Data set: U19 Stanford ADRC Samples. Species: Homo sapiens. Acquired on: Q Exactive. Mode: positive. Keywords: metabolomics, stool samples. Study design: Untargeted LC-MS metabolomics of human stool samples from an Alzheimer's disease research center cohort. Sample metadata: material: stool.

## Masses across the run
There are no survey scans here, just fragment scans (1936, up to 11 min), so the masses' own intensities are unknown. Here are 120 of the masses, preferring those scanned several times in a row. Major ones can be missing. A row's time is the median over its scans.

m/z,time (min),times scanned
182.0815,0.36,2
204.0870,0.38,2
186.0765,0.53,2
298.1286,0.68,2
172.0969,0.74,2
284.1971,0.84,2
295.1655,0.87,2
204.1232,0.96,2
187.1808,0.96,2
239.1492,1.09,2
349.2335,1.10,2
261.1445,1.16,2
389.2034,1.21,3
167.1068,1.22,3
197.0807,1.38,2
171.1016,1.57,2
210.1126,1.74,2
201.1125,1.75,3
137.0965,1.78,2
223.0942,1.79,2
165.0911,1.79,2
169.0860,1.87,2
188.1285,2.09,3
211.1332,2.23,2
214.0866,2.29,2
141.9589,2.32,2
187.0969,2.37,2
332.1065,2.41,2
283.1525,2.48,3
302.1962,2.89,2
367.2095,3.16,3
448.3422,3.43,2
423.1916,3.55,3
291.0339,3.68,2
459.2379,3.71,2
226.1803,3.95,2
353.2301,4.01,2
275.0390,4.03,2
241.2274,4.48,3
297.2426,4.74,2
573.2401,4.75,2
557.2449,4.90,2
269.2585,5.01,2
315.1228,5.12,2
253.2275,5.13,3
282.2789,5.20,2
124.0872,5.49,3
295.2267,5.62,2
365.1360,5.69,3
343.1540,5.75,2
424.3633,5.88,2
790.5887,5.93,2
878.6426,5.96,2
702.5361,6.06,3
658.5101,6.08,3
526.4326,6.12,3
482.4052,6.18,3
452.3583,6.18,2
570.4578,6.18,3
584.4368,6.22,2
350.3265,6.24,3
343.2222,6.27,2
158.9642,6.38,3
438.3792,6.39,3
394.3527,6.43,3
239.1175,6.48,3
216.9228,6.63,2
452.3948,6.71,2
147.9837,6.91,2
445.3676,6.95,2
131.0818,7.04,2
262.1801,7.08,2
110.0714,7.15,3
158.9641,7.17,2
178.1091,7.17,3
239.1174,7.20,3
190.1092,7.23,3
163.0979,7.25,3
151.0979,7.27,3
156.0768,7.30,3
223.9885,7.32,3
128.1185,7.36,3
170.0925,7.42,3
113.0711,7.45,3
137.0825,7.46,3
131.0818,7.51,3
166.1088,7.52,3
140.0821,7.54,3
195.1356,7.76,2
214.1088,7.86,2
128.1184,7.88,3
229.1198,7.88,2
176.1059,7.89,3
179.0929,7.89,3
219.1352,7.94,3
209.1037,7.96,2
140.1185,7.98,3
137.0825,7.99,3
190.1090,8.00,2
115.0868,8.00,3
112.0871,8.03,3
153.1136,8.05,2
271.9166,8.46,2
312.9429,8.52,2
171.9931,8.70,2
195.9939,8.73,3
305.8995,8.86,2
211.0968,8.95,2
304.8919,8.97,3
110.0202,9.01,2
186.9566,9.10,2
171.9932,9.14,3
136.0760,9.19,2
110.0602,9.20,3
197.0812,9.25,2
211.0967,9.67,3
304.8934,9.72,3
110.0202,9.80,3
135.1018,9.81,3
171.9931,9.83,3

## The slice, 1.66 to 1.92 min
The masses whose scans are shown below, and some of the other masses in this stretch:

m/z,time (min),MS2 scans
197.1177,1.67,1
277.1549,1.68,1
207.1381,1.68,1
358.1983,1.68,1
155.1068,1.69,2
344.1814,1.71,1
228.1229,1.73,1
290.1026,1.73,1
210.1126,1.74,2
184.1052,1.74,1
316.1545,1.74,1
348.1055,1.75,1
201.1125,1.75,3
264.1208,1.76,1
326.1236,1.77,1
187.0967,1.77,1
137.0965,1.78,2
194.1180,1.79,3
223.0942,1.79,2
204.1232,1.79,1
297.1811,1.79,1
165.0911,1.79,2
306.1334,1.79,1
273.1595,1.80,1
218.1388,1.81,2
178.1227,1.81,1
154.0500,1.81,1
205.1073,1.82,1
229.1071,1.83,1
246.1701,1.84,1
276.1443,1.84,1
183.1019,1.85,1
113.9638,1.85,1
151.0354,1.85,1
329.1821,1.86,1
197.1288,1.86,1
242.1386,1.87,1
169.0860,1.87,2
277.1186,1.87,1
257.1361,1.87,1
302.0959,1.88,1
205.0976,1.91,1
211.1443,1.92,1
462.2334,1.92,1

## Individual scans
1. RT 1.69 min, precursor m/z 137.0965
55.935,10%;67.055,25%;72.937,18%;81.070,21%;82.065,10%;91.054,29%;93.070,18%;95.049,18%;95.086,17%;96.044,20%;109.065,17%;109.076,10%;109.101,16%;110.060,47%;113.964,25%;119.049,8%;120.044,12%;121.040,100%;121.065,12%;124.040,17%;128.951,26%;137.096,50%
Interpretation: Tentative composition C9H13O+.

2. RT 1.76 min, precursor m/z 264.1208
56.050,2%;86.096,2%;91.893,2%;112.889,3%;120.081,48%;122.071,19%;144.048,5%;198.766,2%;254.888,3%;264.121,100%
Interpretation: Tentative composition C12H19NNaO4+. This ion alone may not settle the call. Confidence 0.87.
Peaks:
- m/z 56.050 C3H6N+
- m/z 86.096 C5H12N+ (loss of C7H7NaO4)
- m/z 120.081 C8H10N+ (loss of C4H9NaO4)
- m/z 264.121 C12H19NNaO4+ precursor

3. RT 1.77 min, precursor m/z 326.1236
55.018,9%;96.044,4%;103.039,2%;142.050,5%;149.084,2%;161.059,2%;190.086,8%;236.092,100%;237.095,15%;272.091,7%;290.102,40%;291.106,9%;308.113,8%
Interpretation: C15H20NO7+; most likely C15H19NO7 as [M+H]+. No structure assigned. Confidence 0.72.
Peaks:
- m/z 55.018 C3H3O+
- m/z 96.044 C5H6NO+
- m/z 142.050 C6H8NO3+ (loss of C9H12O4)
- m/z 190.086 C11H12NO2+ (loss of C4H8O5)
- m/z 236.092 C12H14NO4+ (loss of C3H6O3)
- m/z 272.091 C15H14NO4+ (loss of 3 H2O)
- m/z 290.102 C15H16NO5+ (loss of 2 H2O)
- m/z 308.113 C15H18NO6+ (loss of H2O)
Structure candidates for C15H19NO7 [M+H]+, most likely first:
- O=C(O)C(Cc1ccccc1)N=CC1(O)OCC(O)C(O)C1O (0.16)
- O=C(O)CCCC(NC(Cc1ccc(O)cc1)C(=O)O)C(=O)O (0.03)
- other (0.81)

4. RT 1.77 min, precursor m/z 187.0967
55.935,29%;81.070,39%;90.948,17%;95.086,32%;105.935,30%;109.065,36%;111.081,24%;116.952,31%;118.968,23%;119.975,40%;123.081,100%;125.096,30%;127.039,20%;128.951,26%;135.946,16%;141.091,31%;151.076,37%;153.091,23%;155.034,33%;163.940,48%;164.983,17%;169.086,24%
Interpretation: Neutral losses: H2O to 169.086, 2 H2O to 151.076, CH2O2 to 141.091, CH2O2 + H2O to 123.081. By mass alone: 141.091 C8H13O2+, 127.039 C6H7O3+, 125.096 C8H13O+, 123.081 C8H11O+, 111.081 C7H11O+, 109.065 C7H9O+, 95.086 C7H11+, 81.070 C6H9+.

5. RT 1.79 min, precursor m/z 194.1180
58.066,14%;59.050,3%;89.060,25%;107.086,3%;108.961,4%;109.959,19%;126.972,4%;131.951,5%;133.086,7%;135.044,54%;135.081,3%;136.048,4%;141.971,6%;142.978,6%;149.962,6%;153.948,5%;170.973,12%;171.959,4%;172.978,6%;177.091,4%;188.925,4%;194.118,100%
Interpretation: Tentative composition C11H16NO2+. Confidence 0.88.
Peaks:
- m/z 58.066 C3H8N+ (loss of C8H8O2)
- m/z 59.050 C3H7O+ (loss of C8H9NO)
- m/z 107.086 C8H11+ (loss of C3H5NO2)
- m/z 135.044 C8H7O2+ (loss of C3H9N)
- m/z 135.081 C9H11O+ (loss of C2H5NO)
- m/z 177.091 C11H13O2+ (loss of NH3)
- m/z 194.118 C11H16NO2+ precursor
Structure candidates for C11H16NO2 [M]+, most likely first:
- (4-carboxyphenyl)methyl-trimethylazanium, C[N+](C)(C)Cc1ccc(C(=O)O)cc1 (0.26)
- (3-carboxyphenyl)methyl-trimethylazanium, C[N+](C)(C)Cc1cccc(C(=O)O)c1 (0.03)
- other (0.71)

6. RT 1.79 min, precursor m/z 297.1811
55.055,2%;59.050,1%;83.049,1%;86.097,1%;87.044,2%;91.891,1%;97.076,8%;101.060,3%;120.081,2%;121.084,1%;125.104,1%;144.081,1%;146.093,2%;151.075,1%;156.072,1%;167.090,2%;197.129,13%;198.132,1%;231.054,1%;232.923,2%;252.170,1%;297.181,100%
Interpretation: Tentative composition C15H25N2O4+. Confidence 0.81.
Peaks:
- m/z 55.055 C4H7+
- m/z 59.050 C3H7O+
- m/z 83.049 C5H7O+
- m/z 86.097 C5H12N+
- m/z 87.044 C4H7O2+
- m/z 97.076 C5H9N2+
- m/z 101.060 C5H9O2+ (loss of C10H16N2O2)
- m/z 120.081 C8H10N+ (loss of C7H15NO4)
- m/z 144.081 C10H10N+
- m/z 151.075 C9H11O2+ (loss of C6H14N2O2)
- m/z 197.129 C10H17N2O2+ (loss of C5H8O2)
- m/z 297.181 C15H25N2O4+ precursor

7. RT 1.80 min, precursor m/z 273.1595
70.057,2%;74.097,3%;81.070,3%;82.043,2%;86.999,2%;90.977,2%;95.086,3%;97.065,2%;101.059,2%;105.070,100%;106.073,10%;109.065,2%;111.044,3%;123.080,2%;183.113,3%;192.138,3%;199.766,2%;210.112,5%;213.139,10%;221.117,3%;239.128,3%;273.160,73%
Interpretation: Tentative composition C16H21N2O2+. This scan alone may not settle the call. Confidence 0.79.
Peaks:
- m/z 105.070 C8H9+ (loss of C8H12N2O2)
- m/z 213.139 C14H17N2+ (loss of C2H4O2)
- m/z 273.160 C16H21N2O2+ precursor

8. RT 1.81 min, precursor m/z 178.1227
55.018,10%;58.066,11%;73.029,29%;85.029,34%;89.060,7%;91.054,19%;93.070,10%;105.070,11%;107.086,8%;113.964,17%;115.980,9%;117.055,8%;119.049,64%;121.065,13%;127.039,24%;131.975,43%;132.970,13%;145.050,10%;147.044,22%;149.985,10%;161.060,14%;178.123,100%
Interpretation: Neutral losses: C3H9N to 119.049. By mass alone: 121.065 C8H9O+, 107.086 C8H11+, 105.070 C8H9+, 93.070 C7H9+, 91.054 C7H7+, 58.066 C3H8N+, 55.018 C3H3O+.

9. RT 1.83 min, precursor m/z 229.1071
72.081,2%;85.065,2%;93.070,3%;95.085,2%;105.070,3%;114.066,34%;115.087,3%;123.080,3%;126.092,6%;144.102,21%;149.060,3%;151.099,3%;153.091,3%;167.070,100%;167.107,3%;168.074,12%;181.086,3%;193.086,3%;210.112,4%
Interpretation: C11H17O5+; most likely C11H16O5 as [M+H]+. No structure assigned. Confidence 0.86.
Peaks:
- m/z 167.070 C9H11O3+ (loss of C2H6O2)
Structure candidates for C11H16O5 [M+H]+, most likely first:
- chlamydospordiol, COc1cc(=O)oc(C(C)C(C)O)c1CO (0.16)
- 3-(4-hydroxy-3,5-dimethoxyphenyl)propane-1,2-diol, COc1cc(CC(O)CO)cc(OC)c1O (0.04)
- other (0.80)

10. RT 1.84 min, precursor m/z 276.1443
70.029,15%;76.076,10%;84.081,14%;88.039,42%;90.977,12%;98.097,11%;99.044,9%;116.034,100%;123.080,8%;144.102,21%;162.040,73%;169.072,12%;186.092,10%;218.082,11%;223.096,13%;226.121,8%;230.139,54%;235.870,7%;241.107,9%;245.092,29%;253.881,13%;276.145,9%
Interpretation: Tentative composition C12H22NO6+. This scan alone may not settle the call. Confidence 0.84.
Peaks:
- m/z 70.029 C3H4NO+
- m/z 76.076 C3H10NO+
- m/z 84.081 C5H10N+ (loss of C7H12O6)
- m/z 88.039 C3H6NO2+ (loss of C9H16O4)
- m/z 98.097 C6H12N+ (loss of C6H10O6)
- m/z 99.044 C5H7O2+ (loss of C7H15NO4)
- m/z 116.034 C4H6NO3+ (loss of C8H16O3)
- m/z 123.080 C8H11O+ (loss of C4H11NO5)
- m/z 144.102 C7H14NO2+ (loss of C5H8O4)
- m/z 162.040 C5H8NO5+ (loss of C7H14O)
- m/z 186.092 C12H12NO+
- m/z 223.096 C12H15O4+ (loss of 2 H2O + NH3)
- m/z 230.139 C11H20NO4+ (loss of CH2O2)
- m/z 241.107 C12H17O5+ (loss of H2O + NH3)
- m/z 276.145 C12H22NO6+ precursor

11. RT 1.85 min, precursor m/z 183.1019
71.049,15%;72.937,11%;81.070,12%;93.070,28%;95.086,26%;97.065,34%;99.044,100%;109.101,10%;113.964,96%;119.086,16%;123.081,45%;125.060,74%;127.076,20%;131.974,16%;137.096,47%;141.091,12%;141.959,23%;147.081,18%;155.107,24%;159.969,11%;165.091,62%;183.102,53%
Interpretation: C10H15O3+; most likely C10H14O3 as [M+H]+. No structure assigned. Confidence 0.85.
Peaks:
- m/z 71.049 C4H7O+ (loss of C6H8O2)
- m/z 81.070 C6H9+ (loss of C4H6O3)
- m/z 93.070 C7H9+ (loss of C3H6O3)
- m/z 95.086 C7H11+ (loss of C3H4O3)
- m/z 97.065 C6H9O+ (loss of C4H6O2)
- m/z 99.044 C5H7O2+ (loss of C5H8O)
- m/z 109.101 C8H13+ (loss of C2H2O3)
- m/z 119.086 C9H11+ (loss of CH2O2 + H2O)
- m/z 123.081 C8H11O+ (loss of C2H4O2)
- m/z 125.060 C7H9O2+ (loss of C3H6O)
- m/z 127.076 C7H11O2+ (loss of C3H4O)
- m/z 137.096 C9H13O+ (loss of CH2O2)
- m/z 141.091 C8H13O2+ (loss of C2H2O)
- m/z 147.081 C10H11O+ (loss of 2 H2O)
- m/z 155.107 C9H15O2+ (loss of CO)
- m/z 165.091 C10H13O2+ (loss of H2O)
- m/z 183.102 C10H15O3+ precursor

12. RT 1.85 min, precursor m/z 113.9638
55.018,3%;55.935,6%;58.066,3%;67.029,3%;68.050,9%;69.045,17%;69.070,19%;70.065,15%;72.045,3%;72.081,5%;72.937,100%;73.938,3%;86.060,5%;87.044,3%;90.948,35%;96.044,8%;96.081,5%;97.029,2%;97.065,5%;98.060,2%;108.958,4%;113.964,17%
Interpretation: Reads as iron adduct ion (FeC2H4NO+). Confidence 0.97.

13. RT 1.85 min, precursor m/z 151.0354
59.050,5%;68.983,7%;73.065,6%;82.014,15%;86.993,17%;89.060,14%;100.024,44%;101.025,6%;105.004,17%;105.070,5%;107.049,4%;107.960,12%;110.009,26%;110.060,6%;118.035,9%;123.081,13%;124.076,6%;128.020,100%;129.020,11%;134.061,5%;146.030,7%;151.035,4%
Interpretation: Reads as magnesium adduct ion (MgC5H7N2O2+). Confidence 0.79.

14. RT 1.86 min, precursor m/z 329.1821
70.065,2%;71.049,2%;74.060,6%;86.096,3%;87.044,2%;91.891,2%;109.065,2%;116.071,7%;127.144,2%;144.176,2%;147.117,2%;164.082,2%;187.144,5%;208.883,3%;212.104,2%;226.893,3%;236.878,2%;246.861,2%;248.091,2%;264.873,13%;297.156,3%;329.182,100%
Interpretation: Tentative composition C14H25N4O5+. This scan alone may not settle the call. Confidence 0.69.
Peaks:
- m/z 70.065 C4H8N+
- m/z 71.049 C4H7O+
- m/z 74.060 C3H8NO+
- m/z 86.096 C5H12N+
- m/z 87.044 C4H7O2+
- m/z 109.065 C7H9O+
- m/z 116.071 C5H10NO2+
- m/z 144.176 C9H22N+ (loss of C5H3N3O5)
- m/z 147.117 C11H15+ (loss of C3H10N4O5)
- m/z 164.082 C8H10N3O+ (loss of C6H15NO4)
- m/z 187.144 C9H19N2O2+ (loss of C5H6N2O3)
- m/z 212.104 C9H14N3O3+ (loss of C5H11NO2)
- m/z 297.156 C13H21N4O4+ (loss of CH4O)
- m/z 329.182 C14H25N4O5+ precursor
Structure candidates for C14H24N4O5 [M+H]+, most likely first:
- CC(N)C(=O)NC(C)C(=O)NC(C)C(=O)N1CCCC1C(=O)O (0.22)
- Asn-Val-Pro, CC(C)C(NC(=O)C(N)CC(N)=O)C(=O)N1CCCC1C(=O)O (0.05)
- other (0.73)

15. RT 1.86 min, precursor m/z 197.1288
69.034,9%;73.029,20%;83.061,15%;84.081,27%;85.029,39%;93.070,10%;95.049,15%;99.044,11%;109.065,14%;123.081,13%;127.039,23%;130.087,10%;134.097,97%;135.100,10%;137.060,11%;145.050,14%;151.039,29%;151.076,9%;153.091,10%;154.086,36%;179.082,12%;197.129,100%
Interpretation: Tentative formulas, best first: C10H17N2O2+, score 0.70. Assuming C10H17N2O2+: fragment formulas: 154.086 C8H12NO2+, 153.091 C9H13O2+, 151.076 C9H11O2+, 137.060 C8H9O2+, 134.097 C9H12N+, 130.087 C6H12NO2+, 123.081 C8H11O+, 109.065 C7H9O+, 99.044 C5H7O2+, 95.049 C6H7O+, 93.070 C7H9+, 85.029 C4H5O2+, 84.081 C5H10N+, 83.061 C4H7N2+, 73.029 C3H5O2+, 69.034 C4H5O+.

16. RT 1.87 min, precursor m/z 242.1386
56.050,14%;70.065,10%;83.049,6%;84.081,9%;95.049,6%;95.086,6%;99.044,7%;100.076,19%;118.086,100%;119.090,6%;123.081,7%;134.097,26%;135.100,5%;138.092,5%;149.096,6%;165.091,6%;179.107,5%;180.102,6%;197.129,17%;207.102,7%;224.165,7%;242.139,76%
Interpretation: The ion is C12H20NO4+. Confidence 0.94.
Peaks:
- m/z 56.050 C3H6N+ (loss of C9H14O4)
- m/z 70.065 C4H8N+ (loss of C8H12O4)
- m/z 83.049 C5H7O+ (loss of C7H13NO3)
- m/z 84.081 C5H10N+ (loss of C7H10O4)
- m/z 95.049 C6H7O+ (loss of C6H13NO3)
- m/z 95.086 C7H11+ (loss of C5H9NO4)
- m/z 99.044 C5H7O2+ (loss of C7H13NO2)
- m/z 100.076 C5H10NO+ (loss of C7H10O3)
- m/z 118.086 C5H12NO2+ (loss of C7H8O2)
- m/z 123.081 C8H11O+ (loss of C4H9NO3)
- m/z 134.097 C9H12N+ (loss of C3H8O4)
- m/z 138.092 C8H12NO+ (loss of C4H8O3)
- m/z 149.096 C10H13O+ (loss of C2H7NO3)
- m/z 165.091 C10H13O2+ (loss of C2H7NO2)
- m/z 179.107 C11H15O2+ (loss of CH5NO2)
- m/z 180.102 C10H14NO2+ (loss of C2H6O2)
- m/z 207.102 C12H15O3+ (loss of H2O + NH3)
- m/z 242.139 C12H20NO4+ precursor

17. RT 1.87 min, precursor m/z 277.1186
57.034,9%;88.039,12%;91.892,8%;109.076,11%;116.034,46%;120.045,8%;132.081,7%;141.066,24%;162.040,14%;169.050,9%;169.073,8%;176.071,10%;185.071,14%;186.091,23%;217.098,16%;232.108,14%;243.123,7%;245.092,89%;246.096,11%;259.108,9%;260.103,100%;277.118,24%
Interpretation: C14H17N2O4+; most likely C14H16N2O4 as [M+H]+. No structure assigned. Confidence 0.88.
Peaks:
- m/z 57.034 C3H5O+
- m/z 88.039 C3H6NO2+ (loss of C11H11NO2)
- m/z 109.076 C6H9N2+ (loss of C8H8O4)
- m/z 116.034 C4H6NO3+ (loss of C10H11NO)
- m/z 120.045 C7H6NO+ (loss of C7H11NO3)
- m/z 132.081 C9H10N+ (loss of C5H7NO4)
- m/z 141.066 C6H9N2O2+ (loss of C8H8O2)
- m/z 169.050 C8H9O4+ (loss of C6H8N2)
- m/z 176.071 C10H10NO2+ (loss of C4H7NO2)
- m/z 185.071 C11H9N2O+ (loss of C3H8O3)
- m/z 186.091 C12H12NO+ (loss of C2H5NO3)
- m/z 217.098 C12H13N2O2+ (loss of C2H4O2)
- m/z 245.092 C13H13N2O3+ (loss of CH4O)
- m/z 259.108 C14H15N2O3+ (loss of H2O)
- m/z 277.118 C14H17N2O4+ precursor

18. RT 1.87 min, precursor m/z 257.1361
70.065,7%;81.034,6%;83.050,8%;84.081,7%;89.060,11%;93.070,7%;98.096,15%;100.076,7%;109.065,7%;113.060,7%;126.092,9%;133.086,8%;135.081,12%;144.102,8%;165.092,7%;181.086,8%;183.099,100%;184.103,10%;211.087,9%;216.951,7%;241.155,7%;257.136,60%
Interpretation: C11H22NaO5+; most likely C11H22O5 as [M+Na]+. No structure assigned. This scan alone may not settle the call. Confidence 0.78.
Peaks:
- m/z 81.034 C5H5O+
- m/z 83.050 C5H7O+
- m/z 89.060 C4H9O2+ (loss of C7H13NaO3)
- m/z 93.070 C7H9+
- m/z 109.065 C7H9O+
- m/z 113.060 C6H9O2+
- m/z 133.086 C6H13O3+ (loss of C5H9NaO2)
- m/z 135.081 C9H11O+
- m/z 165.092 C10H13O2+
- m/z 183.099 C8H16NaO3+ (loss of C3H6O2)
- m/z 257.136 C11H22NaO5+ precursor

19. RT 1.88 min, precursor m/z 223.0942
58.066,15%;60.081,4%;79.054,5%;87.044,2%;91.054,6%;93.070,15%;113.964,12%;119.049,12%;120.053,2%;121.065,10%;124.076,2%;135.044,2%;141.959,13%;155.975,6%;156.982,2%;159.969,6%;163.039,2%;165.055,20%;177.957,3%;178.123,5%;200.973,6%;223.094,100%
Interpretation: C10H16NaO4+; most likely C10H16O4 as [M+Na]+. No structure assigned.

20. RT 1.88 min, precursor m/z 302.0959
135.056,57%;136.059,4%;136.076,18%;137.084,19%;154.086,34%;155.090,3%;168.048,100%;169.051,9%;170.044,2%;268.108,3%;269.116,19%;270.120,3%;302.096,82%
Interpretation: [M+H]+ of C15H15N3O2S; best candidate, uncertain: Cc1c[nH]c(CSc2nc3ccc(O)cc3[nH]2)c(C)c1=O. Confidence 0.58. Likely class: Benzimidazoles.
Peaks:
- m/z 135.056 C7H7N2O+ (loss of C8H9NOS)
- m/z 136.076 C8H10NO+ (loss of C7H6N2OS)
- m/z 137.084 C8H11NO+•
- m/z 154.086 C8H12NO2+ (loss of C7H4N2S)
- m/z 168.048 C8H10NOS+ (loss of C7H6N2O)
- m/z 269.116 C15H15N3O2+•
- m/z 302.096 C15H16N3O2S+ precursor
Structure candidates for C15H15N3O2S [M+H]+, most likely first:
- Cc1c[nH]c(CSc2nc3ccc(O)cc3[nH]2)c(C)c1=O (0.58)
- COc1ccnc(CSc2nc3c(O)cccc3[nH]2)c1C (in silico) (0.04)
- other (0.38)

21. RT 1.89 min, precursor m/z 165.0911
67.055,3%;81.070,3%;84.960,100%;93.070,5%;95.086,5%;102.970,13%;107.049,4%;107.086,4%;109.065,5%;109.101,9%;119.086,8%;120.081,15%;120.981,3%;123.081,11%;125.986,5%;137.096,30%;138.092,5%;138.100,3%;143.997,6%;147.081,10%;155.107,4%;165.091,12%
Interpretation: Neutral losses: CO to 137.096, C2H2O to 123.081. By mass alone: 137.096 C9H13O+, 123.081 C8H11O+, 120.081 C8H10N+, 119.086 C9H11+, 109.101 C8H13+, 95.086 C7H11+.

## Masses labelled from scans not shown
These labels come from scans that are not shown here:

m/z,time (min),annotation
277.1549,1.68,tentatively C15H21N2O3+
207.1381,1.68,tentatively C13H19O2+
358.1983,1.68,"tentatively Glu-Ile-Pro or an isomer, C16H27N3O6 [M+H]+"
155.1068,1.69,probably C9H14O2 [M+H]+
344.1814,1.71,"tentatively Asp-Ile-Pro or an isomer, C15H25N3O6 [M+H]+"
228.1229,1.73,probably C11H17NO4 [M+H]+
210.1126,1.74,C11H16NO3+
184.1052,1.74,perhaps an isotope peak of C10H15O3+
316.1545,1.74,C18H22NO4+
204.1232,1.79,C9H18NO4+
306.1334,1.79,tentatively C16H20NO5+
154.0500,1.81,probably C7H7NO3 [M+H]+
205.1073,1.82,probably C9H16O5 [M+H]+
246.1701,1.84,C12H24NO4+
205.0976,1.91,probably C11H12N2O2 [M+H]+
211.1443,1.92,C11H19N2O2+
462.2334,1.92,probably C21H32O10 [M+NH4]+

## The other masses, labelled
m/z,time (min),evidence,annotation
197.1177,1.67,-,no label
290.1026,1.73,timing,probably [M+H-2H2O]+ of the molecule that gives 326.1236 (C15H19NO7)
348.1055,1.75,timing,probably [M+Na]+ of the molecule that gives 326.1236 (C15H19NO7)
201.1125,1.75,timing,probably [M+H]+ of the molecule that gives 223.0942 (C10H16O4)
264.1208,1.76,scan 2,tentatively C12H19NNaO4+
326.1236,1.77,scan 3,probably C15H19NO7 [M+H]+
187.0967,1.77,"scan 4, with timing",probably [M+H-H2O]+ of the molecule that gives 205.1073 (C9H16O5)
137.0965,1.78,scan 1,tentatively C9H13O+
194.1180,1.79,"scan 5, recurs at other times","tentatively C11H16NO2+ (perhaps background, or a peak's tail)"
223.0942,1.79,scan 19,probably C10H16O4 [M+Na]+
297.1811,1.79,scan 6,tentatively C15H25N2O4+
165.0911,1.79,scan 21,no label
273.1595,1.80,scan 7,tentatively C16H21N2O2+
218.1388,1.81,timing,probably [M+NH4]+ of the molecule that gives 223.0942 (C10H16O4)
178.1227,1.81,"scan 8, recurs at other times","no label (perhaps background, or a peak's tail)"
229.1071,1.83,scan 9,probably C11H16O5 [M+H]+
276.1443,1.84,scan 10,tentatively C12H22NO6+
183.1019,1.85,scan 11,probably C10H14O3 [M+H]+
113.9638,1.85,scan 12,probably an iron adduct ion
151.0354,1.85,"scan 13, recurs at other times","probably a magnesium adduct ion (perhaps background, or a peak's tail)"
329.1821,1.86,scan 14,tentatively C14H25N4O5+
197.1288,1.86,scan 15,no label
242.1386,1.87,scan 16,C12H20NO4+
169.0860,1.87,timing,probably [M+H-2H2O]+ of the molecule that gives 205.1073 (C9H16O5)
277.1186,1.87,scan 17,probably C14H16N2O4 [M+H]+
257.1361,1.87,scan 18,probably C11H22O5 [M+Na]+
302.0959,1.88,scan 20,"tentatively Cc1c[nH]c(CSc2nc3ccc(O)cc3[nH]2)c(C)c1=O, C15H15N3O2S [M+H]+"

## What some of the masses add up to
- At 1.77 min, 3 masses probably come from one molecule, C15H19NO7: 326.1236 [M+H]+, 348.1055 [M+Na]+ and 290.1026 [M+H-2H2O]+.
- At 1.79 min, 3 masses probably come from one molecule, C10H16O4: 223.0942 [M+Na]+, 201.1125 [M+H]+ and 218.1388 [M+NH4]+.
- At 1.82 min, 3 masses probably come from one molecule, C9H16O5: 205.1073 [M+H]+, 187.0967 [M+H-H2O]+ and 169.0860 [M+H-2H2O]+.